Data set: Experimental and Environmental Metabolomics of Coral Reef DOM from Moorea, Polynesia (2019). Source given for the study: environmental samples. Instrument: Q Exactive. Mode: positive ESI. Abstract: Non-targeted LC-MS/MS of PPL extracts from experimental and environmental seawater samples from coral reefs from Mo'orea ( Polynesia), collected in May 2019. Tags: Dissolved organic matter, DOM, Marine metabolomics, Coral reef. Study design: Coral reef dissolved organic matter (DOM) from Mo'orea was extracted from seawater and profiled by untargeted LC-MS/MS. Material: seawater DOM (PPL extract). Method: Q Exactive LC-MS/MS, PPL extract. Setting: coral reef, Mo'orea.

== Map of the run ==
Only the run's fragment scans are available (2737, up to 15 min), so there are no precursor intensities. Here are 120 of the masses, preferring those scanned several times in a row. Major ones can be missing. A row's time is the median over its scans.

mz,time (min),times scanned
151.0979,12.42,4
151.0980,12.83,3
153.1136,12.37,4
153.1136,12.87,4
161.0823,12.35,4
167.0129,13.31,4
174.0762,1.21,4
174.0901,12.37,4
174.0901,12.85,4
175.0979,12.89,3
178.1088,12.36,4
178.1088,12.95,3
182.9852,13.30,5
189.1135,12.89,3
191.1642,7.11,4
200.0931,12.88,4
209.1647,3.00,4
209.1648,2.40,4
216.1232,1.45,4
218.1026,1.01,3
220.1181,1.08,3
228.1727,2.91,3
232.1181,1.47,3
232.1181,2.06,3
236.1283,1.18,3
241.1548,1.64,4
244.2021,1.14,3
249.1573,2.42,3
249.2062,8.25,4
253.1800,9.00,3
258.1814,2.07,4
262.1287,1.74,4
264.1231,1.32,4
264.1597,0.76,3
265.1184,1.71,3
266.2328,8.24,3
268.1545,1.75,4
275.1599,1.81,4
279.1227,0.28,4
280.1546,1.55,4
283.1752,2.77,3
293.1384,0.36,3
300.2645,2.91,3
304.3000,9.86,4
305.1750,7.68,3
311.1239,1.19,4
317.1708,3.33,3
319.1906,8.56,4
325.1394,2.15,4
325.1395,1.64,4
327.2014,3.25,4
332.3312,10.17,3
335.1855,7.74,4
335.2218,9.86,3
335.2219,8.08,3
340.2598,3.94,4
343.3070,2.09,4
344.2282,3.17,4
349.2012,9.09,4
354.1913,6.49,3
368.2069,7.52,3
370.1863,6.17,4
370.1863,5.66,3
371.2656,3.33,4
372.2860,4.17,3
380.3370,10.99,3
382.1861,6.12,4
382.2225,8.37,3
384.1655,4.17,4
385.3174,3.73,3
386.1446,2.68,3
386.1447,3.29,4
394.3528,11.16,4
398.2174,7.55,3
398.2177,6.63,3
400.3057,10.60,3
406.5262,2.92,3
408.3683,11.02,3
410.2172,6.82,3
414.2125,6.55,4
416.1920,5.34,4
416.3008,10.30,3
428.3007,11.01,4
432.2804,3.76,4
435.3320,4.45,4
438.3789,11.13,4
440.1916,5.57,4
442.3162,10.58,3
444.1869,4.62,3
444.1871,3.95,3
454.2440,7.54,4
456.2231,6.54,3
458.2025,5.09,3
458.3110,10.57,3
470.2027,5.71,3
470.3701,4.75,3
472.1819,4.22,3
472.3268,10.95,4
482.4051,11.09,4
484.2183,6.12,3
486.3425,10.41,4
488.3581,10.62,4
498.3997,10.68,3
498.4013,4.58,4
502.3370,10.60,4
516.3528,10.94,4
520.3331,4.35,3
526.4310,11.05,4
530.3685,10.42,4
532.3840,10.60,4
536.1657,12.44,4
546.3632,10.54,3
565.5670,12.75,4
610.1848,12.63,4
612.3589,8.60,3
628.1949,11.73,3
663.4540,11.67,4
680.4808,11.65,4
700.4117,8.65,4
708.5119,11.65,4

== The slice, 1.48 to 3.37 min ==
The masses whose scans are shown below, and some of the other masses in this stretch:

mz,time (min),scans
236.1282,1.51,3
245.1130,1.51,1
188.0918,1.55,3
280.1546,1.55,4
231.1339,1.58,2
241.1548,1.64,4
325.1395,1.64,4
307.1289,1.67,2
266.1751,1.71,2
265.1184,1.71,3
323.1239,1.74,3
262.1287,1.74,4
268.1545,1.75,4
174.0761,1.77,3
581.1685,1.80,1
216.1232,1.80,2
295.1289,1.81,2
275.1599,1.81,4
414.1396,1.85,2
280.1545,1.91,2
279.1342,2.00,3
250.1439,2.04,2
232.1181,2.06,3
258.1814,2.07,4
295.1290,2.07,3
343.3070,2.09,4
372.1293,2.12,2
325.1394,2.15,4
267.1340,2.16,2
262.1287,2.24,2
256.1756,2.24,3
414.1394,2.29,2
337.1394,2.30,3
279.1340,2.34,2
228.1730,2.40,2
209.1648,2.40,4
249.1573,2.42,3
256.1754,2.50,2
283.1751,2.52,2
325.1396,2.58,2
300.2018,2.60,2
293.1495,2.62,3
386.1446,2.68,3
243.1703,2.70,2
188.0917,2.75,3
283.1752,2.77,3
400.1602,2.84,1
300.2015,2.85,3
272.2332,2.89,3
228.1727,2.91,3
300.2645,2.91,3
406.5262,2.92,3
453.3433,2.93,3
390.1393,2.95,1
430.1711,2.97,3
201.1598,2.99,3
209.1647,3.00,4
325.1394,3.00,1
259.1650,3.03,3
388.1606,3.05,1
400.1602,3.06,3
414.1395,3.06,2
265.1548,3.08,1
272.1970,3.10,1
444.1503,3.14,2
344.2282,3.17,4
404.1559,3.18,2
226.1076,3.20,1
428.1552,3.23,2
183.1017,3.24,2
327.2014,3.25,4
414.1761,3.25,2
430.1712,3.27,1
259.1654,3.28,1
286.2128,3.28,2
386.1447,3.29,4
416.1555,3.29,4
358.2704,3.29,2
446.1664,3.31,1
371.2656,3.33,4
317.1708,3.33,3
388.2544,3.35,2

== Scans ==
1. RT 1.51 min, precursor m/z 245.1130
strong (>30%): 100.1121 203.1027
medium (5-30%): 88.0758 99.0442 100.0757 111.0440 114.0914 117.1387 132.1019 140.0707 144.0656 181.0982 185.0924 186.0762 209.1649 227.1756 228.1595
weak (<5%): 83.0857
Best ion formula, uncertain: C10H17N2O5+.
Peaks: m/z 83.0857 C6H11+; m/z 88.0758 C4H10NO+; m/z 99.0442 C5H7O2+; m/z 100.0757 C5H10NO+; m/z 100.1121 C6H14N+; m/z 111.0440 C6H7O2+; m/z 114.0914 C6H12NO+; m/z 132.1019 C6H14NO2+; m/z 140.0707 C7H10NO2+; m/z 144.0656 C6H10NO3+; m/z 181.0982 C9H13N2O2+ loss of CH2O2 + H2O; m/z 185.0924 C8H13N2O3+ loss of C2H4O2; m/z 186.0762 C8H12NO4+ loss of C2H5NO; m/z 203.1027 C8H15N2O4+ loss of C2H2O

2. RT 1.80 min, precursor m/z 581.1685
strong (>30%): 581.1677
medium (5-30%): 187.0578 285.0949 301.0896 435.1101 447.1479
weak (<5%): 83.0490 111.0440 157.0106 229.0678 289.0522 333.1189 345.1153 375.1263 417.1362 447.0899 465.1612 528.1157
Likely formula C21H34O17 ([M+Na]+, ion C21H34NaO17+).
Peaks: m/z 83.0490 C5H7O+; m/z 111.0440 C6H7O2+; m/z 157.0106 C4H6NaO5+; m/z 187.0578 C6H12NaO5+; m/z 229.0678 C8H14NaO6+; m/z 285.0949 C11H18NaO7+; m/z 301.0896 C11H18NaO8+; m/z 333.1189 C14H21O9+; m/z 345.1153 C13H22NaO9+; m/z 375.1263 C14H24NaO10+; m/z 417.1362 C16H26NaO11+; m/z 435.1101 C15H24NaO13+; m/z 447.1479 C17H28NaO12+; m/z 465.1612 C19H29O13+; m/z 581.1677 C21H34NaO17+ (precursor)

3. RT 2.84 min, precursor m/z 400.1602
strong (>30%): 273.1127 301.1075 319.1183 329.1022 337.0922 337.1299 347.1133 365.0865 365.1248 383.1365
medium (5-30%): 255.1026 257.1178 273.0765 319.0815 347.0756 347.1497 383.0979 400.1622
Likely formula C18H22O9 ([M+NH4]+, ion C18H26NO9+).
Peaks: m/z 255.1026 C16H15O3+; m/z 257.1178 C16H17O3+; m/z 273.0765 C15H13O5+; m/z 273.1127 C16H17O4+; m/z 301.1075 C17H17O5+; m/z 319.0815 C16H15O7+; m/z 319.1183 C17H19O6+; m/z 329.1022 C18H17O6+; m/z 337.0922 C16H17O8+; m/z 347.1133 C18H19O7+ loss of 2 H2O + NH3; m/z 400.1622 C18H26NO9+ (precursor)

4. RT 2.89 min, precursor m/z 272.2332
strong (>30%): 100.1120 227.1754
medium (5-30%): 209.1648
Best ion formula, uncertain: C14H30N3O2+. A better scan would help confirm this.
Peaks: m/z 100.1120 C6H14N+; m/z 209.1648 C12H21N2O+; m/z 227.1754 C12H23N2O2+ loss of C2H7N

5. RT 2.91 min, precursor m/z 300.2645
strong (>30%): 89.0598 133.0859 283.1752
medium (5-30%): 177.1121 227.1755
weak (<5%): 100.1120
Low-mass fragments fit 89.0598 C4H9O2+. Often a marker: 89.0598 (polyethylene glycol unit); isomers are possible.

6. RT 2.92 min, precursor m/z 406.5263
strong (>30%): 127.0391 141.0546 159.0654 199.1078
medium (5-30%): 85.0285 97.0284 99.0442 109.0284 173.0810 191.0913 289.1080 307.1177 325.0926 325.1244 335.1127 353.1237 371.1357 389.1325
Low-mass fragments fit 173.0810 C8H13O4+, 159.0654 C7H11O4+, 141.0546 C7H9O3+, 127.0391 C6H7O3+, 109.0284 C6H5O2+, 99.0442 C5H7O2+, 97.0284 C5H5O2+, 85.0285 C4H5O2+.

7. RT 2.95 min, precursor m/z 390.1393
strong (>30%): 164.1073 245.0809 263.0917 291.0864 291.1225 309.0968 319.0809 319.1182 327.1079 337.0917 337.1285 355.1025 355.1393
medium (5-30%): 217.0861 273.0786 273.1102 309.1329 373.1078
Composition C16H24NO10+; not identified further.
Peaks: m/z 164.1073 C10H14NO+; m/z 217.0861 C13H13O3+; m/z 245.0809 C14H13O4+; m/z 263.0917 C14H15O5+; m/z 291.0864 C15H15O6+; m/z 309.0968 C15H17O7+; m/z 319.0809 C16H15O7+; m/z 327.1079 C15H19O8+ loss of CH5NO2; m/z 337.0917 C16H17O8+ loss of 2 H2O + NH3; m/z 355.1025 C16H19O9+ loss of H2O + NH3

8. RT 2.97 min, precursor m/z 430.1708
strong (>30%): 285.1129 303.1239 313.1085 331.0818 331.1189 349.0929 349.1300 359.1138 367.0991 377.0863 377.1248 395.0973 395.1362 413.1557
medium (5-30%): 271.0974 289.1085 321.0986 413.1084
Likely formula C19H24O10 ([M+NH4]+, ion C19H28NO10+).

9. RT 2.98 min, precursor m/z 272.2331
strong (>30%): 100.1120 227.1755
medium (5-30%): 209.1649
Best ion formula, uncertain: C14H30N3O2+. A better scan would help confirm this.
Peaks: m/z 100.1120 C6H14N+; m/z 209.1649 C12H21N2O+; m/z 227.1755 C12H23N2O2+ loss of C2H7N

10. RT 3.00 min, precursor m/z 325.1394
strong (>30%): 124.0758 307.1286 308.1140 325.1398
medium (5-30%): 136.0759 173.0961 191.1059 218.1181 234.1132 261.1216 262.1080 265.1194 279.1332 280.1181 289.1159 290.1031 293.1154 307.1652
Composition C15H21N2O6+; not identified further.
Peaks: m/z 124.0758 C7H10NO+; m/z 136.0759 C8H10NO+; m/z 173.0961 C12H13O+; m/z 191.1059 C12H15O2+; m/z 218.1181 C13H16NO2+; m/z 234.1132 C13H16NO3+ loss of C2H5NO3; m/z 262.1080 C14H16NO4+ loss of CH5NO2; m/z 265.1194 C13H17N2O4+ loss of C2H4O2; m/z 279.1332 C14H19N2O4+ loss of CH2O2; m/z 280.1181 C14H18NO5+ loss of CH3NO; m/z 290.1031 C15H16NO5+ loss of H2O + NH3; m/z 307.1286 C15H19N2O5+ loss of H2O; m/z 308.1140 C15H18NO6+ loss of NH3; m/z 325.1398 C15H21N2O6+ (precursor)

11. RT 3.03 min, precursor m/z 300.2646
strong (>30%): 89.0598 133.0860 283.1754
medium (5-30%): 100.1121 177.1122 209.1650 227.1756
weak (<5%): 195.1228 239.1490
Low-mass fragments fit 100.1121 C6H14N+, 89.0598 C4H9O2+. Often a marker: 89.0598 (polyethylene glycol unit); isomers are possible.

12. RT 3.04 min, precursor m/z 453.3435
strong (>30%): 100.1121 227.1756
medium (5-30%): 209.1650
Composition C24H45N4O4+; not identified further.
Peaks: m/z 100.1121 C6H14N+; m/z 209.1650 C12H21N2O+; m/z 227.1756 C12H23N2O2+

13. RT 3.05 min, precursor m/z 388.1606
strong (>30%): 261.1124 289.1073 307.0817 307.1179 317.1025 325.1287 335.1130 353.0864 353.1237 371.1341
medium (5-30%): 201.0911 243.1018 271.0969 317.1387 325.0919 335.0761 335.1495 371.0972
Likely formula C17H22O9 ([M+NH4]+, ion C17H26NO9+).
Peaks: m/z 201.0911 C13H13O2+; m/z 243.1018 C15H15O3+; m/z 261.1124 C15H17O4+; m/z 271.0969 C16H15O4+; m/z 289.1073 C16H17O5+; m/z 307.0817 C15H15O7+; m/z 307.1179 C16H19O6+; m/z 317.1025 C17H17O6+; m/z 325.0919 C15H17O8+; m/z 325.1287 C16H21O7+ loss of CH5NO2; m/z 335.1130 C17H19O7+ loss of 2 H2O + NH3; m/z 353.1237 C17H21O8+ loss of H2O + NH3; m/z 371.1341 C17H23O9+ loss of NH3

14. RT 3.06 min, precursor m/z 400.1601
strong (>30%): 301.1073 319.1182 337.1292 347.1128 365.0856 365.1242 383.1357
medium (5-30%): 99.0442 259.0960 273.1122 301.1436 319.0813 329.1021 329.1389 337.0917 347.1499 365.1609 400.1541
Likely formula C18H22O9 ([M+NH4]+, ion C18H26NO9+).
Peaks: m/z 99.0442 C5H7O2+; m/z 259.0960 C15H15O4+; m/z 273.1122 C16H17O4+; m/z 301.1073 C17H17O5+; m/z 319.0813 C16H15O7+; m/z 319.1182 C17H19O6+; m/z 329.1021 C18H17O6+; m/z 337.0917 C16H17O8+; m/z 337.1292 C17H21O7+ loss of CH5NO2; m/z 347.1128 C18H19O7+ loss of 2 H2O + NH3; m/z 365.1242 C18H21O8+ loss of H2O + NH3

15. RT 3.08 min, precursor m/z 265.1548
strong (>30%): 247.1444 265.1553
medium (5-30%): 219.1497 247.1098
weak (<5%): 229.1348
Composition C14H21N2O3+; not identified further.
Peaks: m/z 219.1497 C13H19N2O+ loss of CH2O2; m/z 247.1444 C14H19N2O2+ loss of H2O; m/z 265.1553 C14H21N2O3+ (precursor)

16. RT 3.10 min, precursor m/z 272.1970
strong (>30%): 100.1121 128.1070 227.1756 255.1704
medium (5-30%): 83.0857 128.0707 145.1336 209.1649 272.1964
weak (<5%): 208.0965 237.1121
Best ion formula, uncertain: C13H26N3O3+.
Peaks: m/z 83.0857 C6H11+; m/z 100.1121 C6H14N+; m/z 128.0707 C6H10NO2+; m/z 128.1070 C7H14NO+; m/z 145.1336 C7H17N2O+; m/z 209.1649 C12H21N2O+ loss of CH5NO2; m/z 227.1756 C12H23N2O2+ loss of CH3NO; m/z 255.1704 C13H23N2O3+ loss of NH3; m/z 272.1964 C13H26N3O3+ (precursor)

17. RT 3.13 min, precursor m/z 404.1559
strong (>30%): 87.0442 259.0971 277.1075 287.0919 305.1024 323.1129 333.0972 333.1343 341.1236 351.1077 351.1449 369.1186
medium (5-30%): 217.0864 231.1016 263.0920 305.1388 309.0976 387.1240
Likely formula C17H22O10 ([M+NH4]+, ion C17H26NO10+).
Peaks: m/z 87.0442 C4H7O2+; m/z 217.0864 C13H13O3+; m/z 231.1016 C14H15O3+; m/z 259.0971 C15H15O4+; m/z 263.0920 C14H15O5+; m/z 277.1075 C15H17O5+; m/z 287.0919 C16H15O5+; m/z 305.1024 C16H17O6+; m/z 309.0976 C15H17O7+; m/z 323.1129 C16H19O7+; m/z 333.0972 C17H17O7+; m/z 341.1236 C16H21O8+ loss of CH5NO2; m/z 351.1077 C17H19O8+ loss of 2 H2O + NH3; m/z 369.1186 C17H21O9+ loss of H2O + NH3

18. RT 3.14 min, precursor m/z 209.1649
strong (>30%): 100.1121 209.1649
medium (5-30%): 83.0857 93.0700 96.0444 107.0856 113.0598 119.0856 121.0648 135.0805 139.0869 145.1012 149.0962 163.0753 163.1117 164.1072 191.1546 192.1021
Composition C12H21N2O+; not identified further.
Peaks: m/z 83.0857 C6H11+; m/z 93.0700 C7H9+; m/z 96.0444 C5H6NO+; m/z 100.1121 C6H14N+; m/z 107.0856 C8H11+; m/z 119.0856 C9H11+ loss of C3H10N2O; m/z 121.0648 C8H9O+ loss of C4H12N2; m/z 135.0805 C9H11O+ loss of C3H10N2; m/z 139.0869 C7H11N2O+ loss of C5H10; m/z 145.1012 C11H13+; m/z 149.0962 C10H13O+ loss of C2H8N2; m/z 163.1117 C11H15O+ loss of CH6N2; m/z 164.1072 C10H14NO+ loss of C2H7N; m/z 191.1546 C12H19N2+ loss of H2O; m/z 209.1649 C12H21N2O+ (precursor)

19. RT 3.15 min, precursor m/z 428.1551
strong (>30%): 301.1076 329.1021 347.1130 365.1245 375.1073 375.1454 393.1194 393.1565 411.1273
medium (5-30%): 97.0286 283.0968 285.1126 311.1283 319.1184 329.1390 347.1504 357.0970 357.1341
Likely formula C19H22O10 ([M+NH4]+, ion C19H26NO10+).
Peaks: m/z 97.0286 C5H5O2+; m/z 283.0968 C17H15O4+; m/z 285.1126 C17H17O4+; m/z 301.1076 C17H17O5+; m/z 319.1184 C17H19O6+; m/z 329.1021 C18H17O6+; m/z 347.1130 C18H19O7+; m/z 357.0970 C19H17O7+; m/z 365.1245 C18H21O8+ loss of CH5NO2; m/z 375.1073 C19H19O8+ loss of 2 H2O + NH3; m/z 393.1194 C19H21O9+ loss of H2O + NH3

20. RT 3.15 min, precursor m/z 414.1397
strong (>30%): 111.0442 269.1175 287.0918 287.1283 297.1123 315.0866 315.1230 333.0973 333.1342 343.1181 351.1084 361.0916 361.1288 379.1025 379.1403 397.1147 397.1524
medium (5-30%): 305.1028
Likely formula C18H20O10 ([M+NH4]+, ion C18H24NO10+).
Peaks: m/z 111.0442 C6H7O2+; m/z 269.1175 C17H17O3+; m/z 287.0918 C16H15O5+; m/z 287.1283 C17H19O4+; m/z 305.1028 C16H17O6+; m/z 315.0866 C17H15O6+; m/z 333.0973 C17H17O7+; m/z 351.1084 C17H19O8+ loss of CH5NO2; m/z 361.0916 C18H17O8+ loss of 2 H2O + NH3; m/z 379.1025 C18H19O9+ loss of H2O + NH3

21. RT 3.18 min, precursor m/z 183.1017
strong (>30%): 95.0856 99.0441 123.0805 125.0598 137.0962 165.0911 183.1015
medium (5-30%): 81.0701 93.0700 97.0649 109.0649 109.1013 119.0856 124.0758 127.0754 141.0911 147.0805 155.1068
Composition C10H15O3+; not identified further.
Peaks: m/z 81.0701 C6H9+; m/z 93.0700 C7H9+ loss of C3H6O3; m/z 95.0856 C7H11+ loss of C3H4O3; m/z 97.0649 C6H9O+ loss of C4H6O2; m/z 99.0441 C5H7O2+ loss of C5H8O; m/z 109.0649 C7H9O+ loss of C3H6O2; m/z 109.1013 C8H13+ loss of C2H2O3; m/z 119.0856 C9H11+ loss of CH2O2 + H2O; m/z 123.0805 C8H11O+ loss of C2H4O2; m/z 125.0598 C7H9O2+ loss of C3H6O; m/z 127.0754 C7H11O2+ loss of C3H4O; m/z 137.0962 C9H13O+ loss of CH2O2; m/z 141.0911 C8H13O2+ loss of C2H2O; m/z 147.0805 C10H11O+ loss of 2 H2O; m/z 155.1068 C9H15O2+ loss of CO; m/z 165.0911 C10H13O2+ loss of H2O; m/z 183.1015 C10H15O3+ (precursor)

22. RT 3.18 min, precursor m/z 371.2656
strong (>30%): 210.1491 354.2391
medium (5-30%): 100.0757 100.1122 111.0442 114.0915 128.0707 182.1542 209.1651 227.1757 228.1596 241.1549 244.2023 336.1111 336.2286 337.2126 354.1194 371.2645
[M+H]+ of C18H34N4O4, probably N'-[6-[(6-amino-6-oxohexanoyl)amino]hexyl]hexanediamide, NC(=O)CCCCC(=O)NCCCCCCNC(=O)CCCCC(N)=O.
Possible structures for C18H34N4O4 [M+H]+ (probability): 75% N'-[6-[(6-amino-6-oxohexanoyl)amino]hexyl]hexanediamide, NC(=O)CCCCC(=O)NCCCCCCNC(=O)CCCCC(N)=O; 25% not listed
Peaks: m/z 100.0757 C5H10NO+ from *CCCCC(N)=O; m/z 100.1122 C6H14N+; m/z 111.0442 C6H7O2+; m/z 114.0915 C6H12NO+; m/z 128.0707 C6H10NO2+ from *C(=O)CCCCC(N)=O; m/z 182.1542 C11H20NO+; m/z 209.1651 C12H21N2O+; m/z 210.1491 C12H20NO2+; m/z 227.1757 C12H23N2O2+ from *CCCCCCNC(=O)CCCCC(N)=O; m/z 228.1596 C12H22NO3+; m/z 241.1549 C12H21N2O3+; m/z 244.2023 C12H26N3O2+ from *NCCCCCCNC(=O)CCCCC(N)=O; m/z 336.2286 C18H30N3O3+ loss of H2O + NH3; m/z 354.2391 C18H32N3O4+ loss of NH3; m/z 371.2645 C18H35N4O4+ (precursor)

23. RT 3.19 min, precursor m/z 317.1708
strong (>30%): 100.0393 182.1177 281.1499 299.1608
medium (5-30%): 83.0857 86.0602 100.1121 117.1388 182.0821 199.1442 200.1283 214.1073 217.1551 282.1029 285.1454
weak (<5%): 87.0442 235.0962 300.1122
Tentatively O=C(O)CCC(=O)NCCCCCCNC(=O)CCC(=O)O (C14H24N2O6, [M+H]+).
Possible structures for C14H24N2O6 [M+H]+ (probability): 69% O=C(O)CCC(=O)NCCCCCCNC(=O)CCC(=O)O; 31% not listed
Peaks: m/z 83.0857 C6H11+; m/z 86.0602 C4H8NO+; m/z 87.0442 C4H7O2+; m/z 100.0393 C4H6NO2+; m/z 100.1121 C6H14N+; m/z 117.1388 C6H17N2+; m/z 182.0821 C9H12NO3+; m/z 182.1177 C10H16NO2+; m/z 199.1442 C10H19N2O2+; m/z 200.1283 C10H18NO3+; m/z 214.1073 C10H16NO4+; m/z 217.1551 C10H21N2O3+; m/z 235.0962 C13H15O4+; m/z 281.1499 C14H21N2O4+ loss of 2 H2O; m/z 285.1454 C13H21N2O5+ loss of CH4O; m/z 299.1608 C14H23N2O5+ loss of H2O

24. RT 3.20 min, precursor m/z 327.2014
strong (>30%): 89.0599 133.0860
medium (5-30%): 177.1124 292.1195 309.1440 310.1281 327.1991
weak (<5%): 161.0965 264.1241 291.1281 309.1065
[M+H]+ of C14H30O8; a weak lead is heptaethylene glycol, OCCOCCOCCOCCOCCOCCOCCO or something close to it.
Possible structures for C14H30O8 [M+H]+ (probability): 14% heptaethylene glycol, OCCOCCOCCOCCOCCOCCOCCO; 86% not listed
Peaks: m/z 89.0599 C4H9O2+; m/z 133.0860 C6H13O3+; m/z 161.0965 C11H13O+; m/z 177.1124 C8H17O4+; m/z 327.1991 C14H31O8+ (precursor)

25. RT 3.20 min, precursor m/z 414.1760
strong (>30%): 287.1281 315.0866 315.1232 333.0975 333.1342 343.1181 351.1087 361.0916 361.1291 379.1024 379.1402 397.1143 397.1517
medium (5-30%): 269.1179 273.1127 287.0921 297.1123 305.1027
Likely formula C19H24O9 ([M+NH4]+, ion C19H28NO9+).
Peaks: m/z 269.1179 C17H17O3+; m/z 273.1127 C16H17O4+; m/z 287.0921 C16H15O5+; m/z 287.1281 C17H19O4+; m/z 297.1123 C18H17O4+; m/z 305.1027 C16H17O6+; m/z 315.0866 C17H15O6+; m/z 315.1232 C18H19O5+; m/z 333.0975 C17H17O7+; m/z 333.1342 C18H21O6+; m/z 343.1181 C19H19O6+; m/z 351.1087 C17H19O8+; m/z 361.1291 C19H21O7+ loss of 2 H2O + NH3; m/z 379.1402 C19H23O8+ loss of H2O + NH3

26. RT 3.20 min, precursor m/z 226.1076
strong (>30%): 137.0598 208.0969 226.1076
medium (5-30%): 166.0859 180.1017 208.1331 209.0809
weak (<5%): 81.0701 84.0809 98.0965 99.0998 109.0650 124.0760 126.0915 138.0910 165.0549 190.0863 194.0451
Likely formula C11H15NO4 ([M+H]+, ion C11H16NO4+).
Peaks: m/z 81.0701 C6H9+; m/z 84.0809 C5H10N+; m/z 98.0965 C6H12N+; m/z 109.0650 C7H9O+; m/z 124.0760 C7H10NO+; m/z 126.0915 C7H12NO+; m/z 137.0598 C8H9O2+ loss of C3H7NO2; m/z 138.0910 C8H12NO+ loss of C3H4O3; m/z 165.0549 C9H9O3+ loss of C2H7NO; m/z 166.0859 C9H12NO2+ loss of C2H4O2; m/z 180.1017 C10H14NO2+ loss of CH2O2; m/z 190.0863 C11H12NO2+ loss of 2 H2O; m/z 208.0969 C11H14NO3+ loss of H2O; m/z 209.0809 C11H13O4+ loss of NH3; m/z 226.1076 C11H16NO4+ (precursor)

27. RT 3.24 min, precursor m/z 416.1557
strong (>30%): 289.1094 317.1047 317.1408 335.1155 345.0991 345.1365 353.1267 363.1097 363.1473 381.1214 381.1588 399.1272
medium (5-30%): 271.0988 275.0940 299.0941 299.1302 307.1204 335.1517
Composition C18H26NO10+; not identified further. A better scan would help confirm this.

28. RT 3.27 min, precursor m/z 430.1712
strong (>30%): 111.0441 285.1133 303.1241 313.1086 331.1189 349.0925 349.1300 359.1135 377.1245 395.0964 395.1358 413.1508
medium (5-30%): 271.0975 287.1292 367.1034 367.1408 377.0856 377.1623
Likely formula C19H24O10 ([M+NH4]+, ion C19H28NO10+).
Peaks: m/z 111.0441 C6H7O2+; m/z 271.0975 C16H15O4+; m/z 285.1133 C17H17O4+; m/z 331.1189 C18H19O6+; m/z 349.0925 C17H17O8+; m/z 359.1135 C19H19O7+; m/z 367.1034 C17H19O9+; m/z 377.1245 C19H21O8+ loss of 2 H2O + NH3

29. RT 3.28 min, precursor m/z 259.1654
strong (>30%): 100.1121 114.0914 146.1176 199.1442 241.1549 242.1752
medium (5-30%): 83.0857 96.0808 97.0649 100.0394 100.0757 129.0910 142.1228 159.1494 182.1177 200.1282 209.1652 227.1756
Likely formula C12H22N2O4 ([M+H]+, ion C12H23N2O4+).
Peaks: m/z 83.0857 C6H11+; m/z 96.0808 C6H10N+; m/z 97.0649 C6H9O+; m/z 100.0394 C4H6NO2+; m/z 100.0757 C5H10NO+; m/z 100.1121 C6H14N+; m/z 114.0914 C6H12NO+; m/z 129.0910 C7H13O2+; m/z 142.1228 C8H16NO+; m/z 146.1176 C7H16NO2+; m/z 159.1494 C8H19N2O+; m/z 182.1177 C10H16NO2+ loss of C2H7NO2; m/z 199.1442 C10H19N2O2+ loss of C2H4O2; m/z 200.1282 C10H18NO3+ loss of C2H5NO; m/z 241.1549 C12H21N2O3+ loss of H2O

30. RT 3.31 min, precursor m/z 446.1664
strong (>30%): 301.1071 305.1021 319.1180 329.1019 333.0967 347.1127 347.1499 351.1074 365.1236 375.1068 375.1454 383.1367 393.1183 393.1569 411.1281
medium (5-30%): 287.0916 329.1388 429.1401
Likely formula C19H24O11 ([M+NH4]+, ion C19H28NO11+).
Peaks: m/z 287.0916 C16H15O5+; m/z 301.1071 C17H17O5+; m/z 305.1021 C16H17O6+; m/z 319.1180 C17H19O6+; m/z 329.1019 C18H17O6+; m/z 333.0967 C17H17O7+; m/z 347.1127 C18H19O7+; m/z 351.1074 C17H19O8+; m/z 365.1236 C18H21O8+; m/z 375.1068 C19H19O8+; m/z 393.1183 C19H21O9+ loss of 2 H2O + NH3; m/z 411.1281 C19H23O10+ loss of H2O + NH3; m/z 429.1401 C19H25O11+ loss of NH3

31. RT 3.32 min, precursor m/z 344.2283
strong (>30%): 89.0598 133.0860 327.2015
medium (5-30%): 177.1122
Elutes with scan 24, and the two masses fit one molecule, C14H30O8, as [M+H]+ there and [M+NH4]+ here. C14H30O8, seen as [M+NH4]+; assigned to heptaethylene glycol, OCCOCCOCCOCCOCCOCCOCCO.
Possible structures for C14H30O8 [M+NH4]+ (probability): 96% heptaethylene glycol, OCCOCCOCCOCCOCCOCCOCCO; 4% not listed
Peaks: m/z 89.0598 C4H9O2+ from *CCOCCO; m/z 133.0860 C6H13O3+ from *CCOCCOCCO; m/z 177.1122 C8H17O4+ from *CCOCCOCCOCCO; m/z 327.2015 C14H31O8+ loss of NH3

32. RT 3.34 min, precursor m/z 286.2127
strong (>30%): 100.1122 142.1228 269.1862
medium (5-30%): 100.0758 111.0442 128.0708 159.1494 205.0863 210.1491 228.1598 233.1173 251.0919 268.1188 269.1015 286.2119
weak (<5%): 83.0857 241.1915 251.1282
Likely formula C14H27N3O3 ([M+H]+, ion C14H28N3O3+).
Peaks: m/z 83.0857 C6H11+; m/z 100.0758 C5H10NO+; m/z 100.1122 C6H14N+; m/z 111.0442 C6H7O2+; m/z 128.0708 C6H10NO2+; m/z 142.1228 C8H16NO+; m/z 159.1494 C8H19N2O+; m/z 210.1491 C12H20NO2+ loss of C2H8N2O; m/z 228.1598 C12H22NO3+ loss of C2H6N2; m/z 241.1915 C13H25N2O2+ loss of CH3NO; m/z 269.1862 C14H25N2O3+ loss of NH3; m/z 286.2119 C14H28N3O3+ (precursor)

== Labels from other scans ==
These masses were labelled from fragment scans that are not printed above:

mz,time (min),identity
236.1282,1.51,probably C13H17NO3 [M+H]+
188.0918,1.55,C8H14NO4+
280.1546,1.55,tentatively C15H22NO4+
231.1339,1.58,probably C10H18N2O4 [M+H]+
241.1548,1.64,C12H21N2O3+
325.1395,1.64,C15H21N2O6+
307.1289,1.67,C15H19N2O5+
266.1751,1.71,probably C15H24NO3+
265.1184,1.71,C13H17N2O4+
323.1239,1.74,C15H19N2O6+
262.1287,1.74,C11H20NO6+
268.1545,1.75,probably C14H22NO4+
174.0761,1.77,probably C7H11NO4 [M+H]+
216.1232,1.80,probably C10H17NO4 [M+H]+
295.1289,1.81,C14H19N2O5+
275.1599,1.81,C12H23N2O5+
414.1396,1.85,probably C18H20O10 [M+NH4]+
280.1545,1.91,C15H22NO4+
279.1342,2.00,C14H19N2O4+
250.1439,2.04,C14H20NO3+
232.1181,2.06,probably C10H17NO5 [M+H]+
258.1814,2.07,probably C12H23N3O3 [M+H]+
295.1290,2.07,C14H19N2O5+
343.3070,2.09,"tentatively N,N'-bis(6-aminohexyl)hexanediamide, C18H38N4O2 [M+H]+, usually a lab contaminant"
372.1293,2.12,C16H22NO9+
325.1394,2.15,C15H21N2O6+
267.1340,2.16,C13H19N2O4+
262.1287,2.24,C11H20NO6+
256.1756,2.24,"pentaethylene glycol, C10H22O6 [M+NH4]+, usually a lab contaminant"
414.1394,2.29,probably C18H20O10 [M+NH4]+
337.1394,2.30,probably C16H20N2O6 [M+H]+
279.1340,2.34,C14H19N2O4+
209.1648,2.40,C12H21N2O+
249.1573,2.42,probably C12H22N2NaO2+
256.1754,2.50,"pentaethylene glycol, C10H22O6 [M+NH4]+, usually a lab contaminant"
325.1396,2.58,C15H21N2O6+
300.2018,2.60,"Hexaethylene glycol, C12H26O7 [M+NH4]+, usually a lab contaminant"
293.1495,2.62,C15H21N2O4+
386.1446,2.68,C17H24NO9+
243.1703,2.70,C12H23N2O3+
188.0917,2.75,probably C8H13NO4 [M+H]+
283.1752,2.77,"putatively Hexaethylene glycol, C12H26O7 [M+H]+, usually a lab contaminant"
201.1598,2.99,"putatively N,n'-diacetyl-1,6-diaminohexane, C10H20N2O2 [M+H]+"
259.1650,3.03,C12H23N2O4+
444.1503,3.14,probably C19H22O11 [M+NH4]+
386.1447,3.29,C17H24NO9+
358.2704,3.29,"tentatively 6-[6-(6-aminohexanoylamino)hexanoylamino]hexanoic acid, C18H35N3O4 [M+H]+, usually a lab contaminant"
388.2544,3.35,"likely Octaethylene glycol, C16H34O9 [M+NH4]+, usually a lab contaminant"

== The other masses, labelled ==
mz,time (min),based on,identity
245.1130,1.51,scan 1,tentatively C10H17N2O5+
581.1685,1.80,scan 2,probably C21H34O17 [M+Na]+
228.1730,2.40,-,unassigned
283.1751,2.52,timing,"probably [M+H]+ of the molecule that gives 300.2018 (Hexaethylene glycol), usually a lab contaminant"
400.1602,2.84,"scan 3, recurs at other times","probably C18H22O9 [M+NH4]+ (perhaps background, or a peak's tail)"
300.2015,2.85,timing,"probably [M+NH4]+ of the molecule that gives 283.1752 (putatively Hexaethylene glycol), usually a lab contaminant"
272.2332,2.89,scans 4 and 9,tentatively C14H30N3O2+
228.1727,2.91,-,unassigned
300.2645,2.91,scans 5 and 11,unassigned
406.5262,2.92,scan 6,unassigned
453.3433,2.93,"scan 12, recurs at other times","C24H45N4O4+ (perhaps background, or a peak's tail)"
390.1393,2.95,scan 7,C16H24NO10+
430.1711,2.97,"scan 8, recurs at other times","probably C19H24O10 [M+NH4]+ (perhaps background, or a peak's tail)"
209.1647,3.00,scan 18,C12H21N2O+
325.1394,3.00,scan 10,C15H21N2O6+
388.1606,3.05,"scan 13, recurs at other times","probably C17H22O9 [M+NH4]+ (perhaps background, or a peak's tail)"
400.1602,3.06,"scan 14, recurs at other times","probably C18H22O9 [M+NH4]+ (perhaps background, or a peak's tail)"
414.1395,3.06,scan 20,probably C18H20O10 [M+NH4]+
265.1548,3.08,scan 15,C14H21N2O3+
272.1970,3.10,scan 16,tentatively C13H26N3O3+
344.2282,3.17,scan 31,"heptaethylene glycol, C14H30O8 [M+NH4]+, usually a lab contaminant"
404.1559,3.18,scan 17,probably C17H22O10 [M+NH4]+
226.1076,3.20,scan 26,probably C11H15NO4 [M+H]+
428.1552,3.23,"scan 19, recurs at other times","probably C19H22O10 [M+NH4]+ (perhaps background, or a peak's tail)"
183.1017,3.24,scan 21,C10H15O3+
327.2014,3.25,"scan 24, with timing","probably [M+H]+ of the molecule that gives 344.2282 (heptaethylene glycol), usually a lab contaminant"
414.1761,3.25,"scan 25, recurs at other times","probably C19H24O9 [M+NH4]+ (perhaps background, or a peak's tail)"
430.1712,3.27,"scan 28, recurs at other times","probably C19H24O10 [M+NH4]+ (perhaps background, or a peak's tail)"
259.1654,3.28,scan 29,probably C12H22N2O4 [M+H]+
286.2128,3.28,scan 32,probably C14H27N3O3 [M+H]+
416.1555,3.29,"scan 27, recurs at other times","probably C18H26NO10+ (perhaps background, or a peak's tail)"
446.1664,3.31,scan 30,probably C19H24O11 [M+NH4]+
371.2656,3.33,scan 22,"likely N'-[6-[(6-amino-6-oxohexanoyl)amino]hexyl]hexanediamide, C18H34N4O4 [M+H]+, usually a lab contaminant"
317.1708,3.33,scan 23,"tentatively O=C(O)CCC(=O)NCCCCCCNC(=O)CCC(=O)O, C14H24N2O6 [M+H]+, usually a lab contaminant"

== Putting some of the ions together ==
- At 2.60 min, 2 masses probably come from one molecule, Hexaethylene glycol (C12H26O7), usually a lab contaminant: 300.2018 [M+NH4]+ and 283.1751 [M+H]+.
- At 2.77 min, 2 masses probably come from one molecule, putatively Hexaethylene glycol (C12H26O7), usually a lab contaminant: 283.1752 [M+H]+ and 300.2015 [M+NH4]+.
- At 3.17 min, 2 masses probably come from one molecule, heptaethylene glycol (C14H30O8), usually a lab contaminant: 344.2282 [M+NH4]+ and 327.2014 [M+H]+.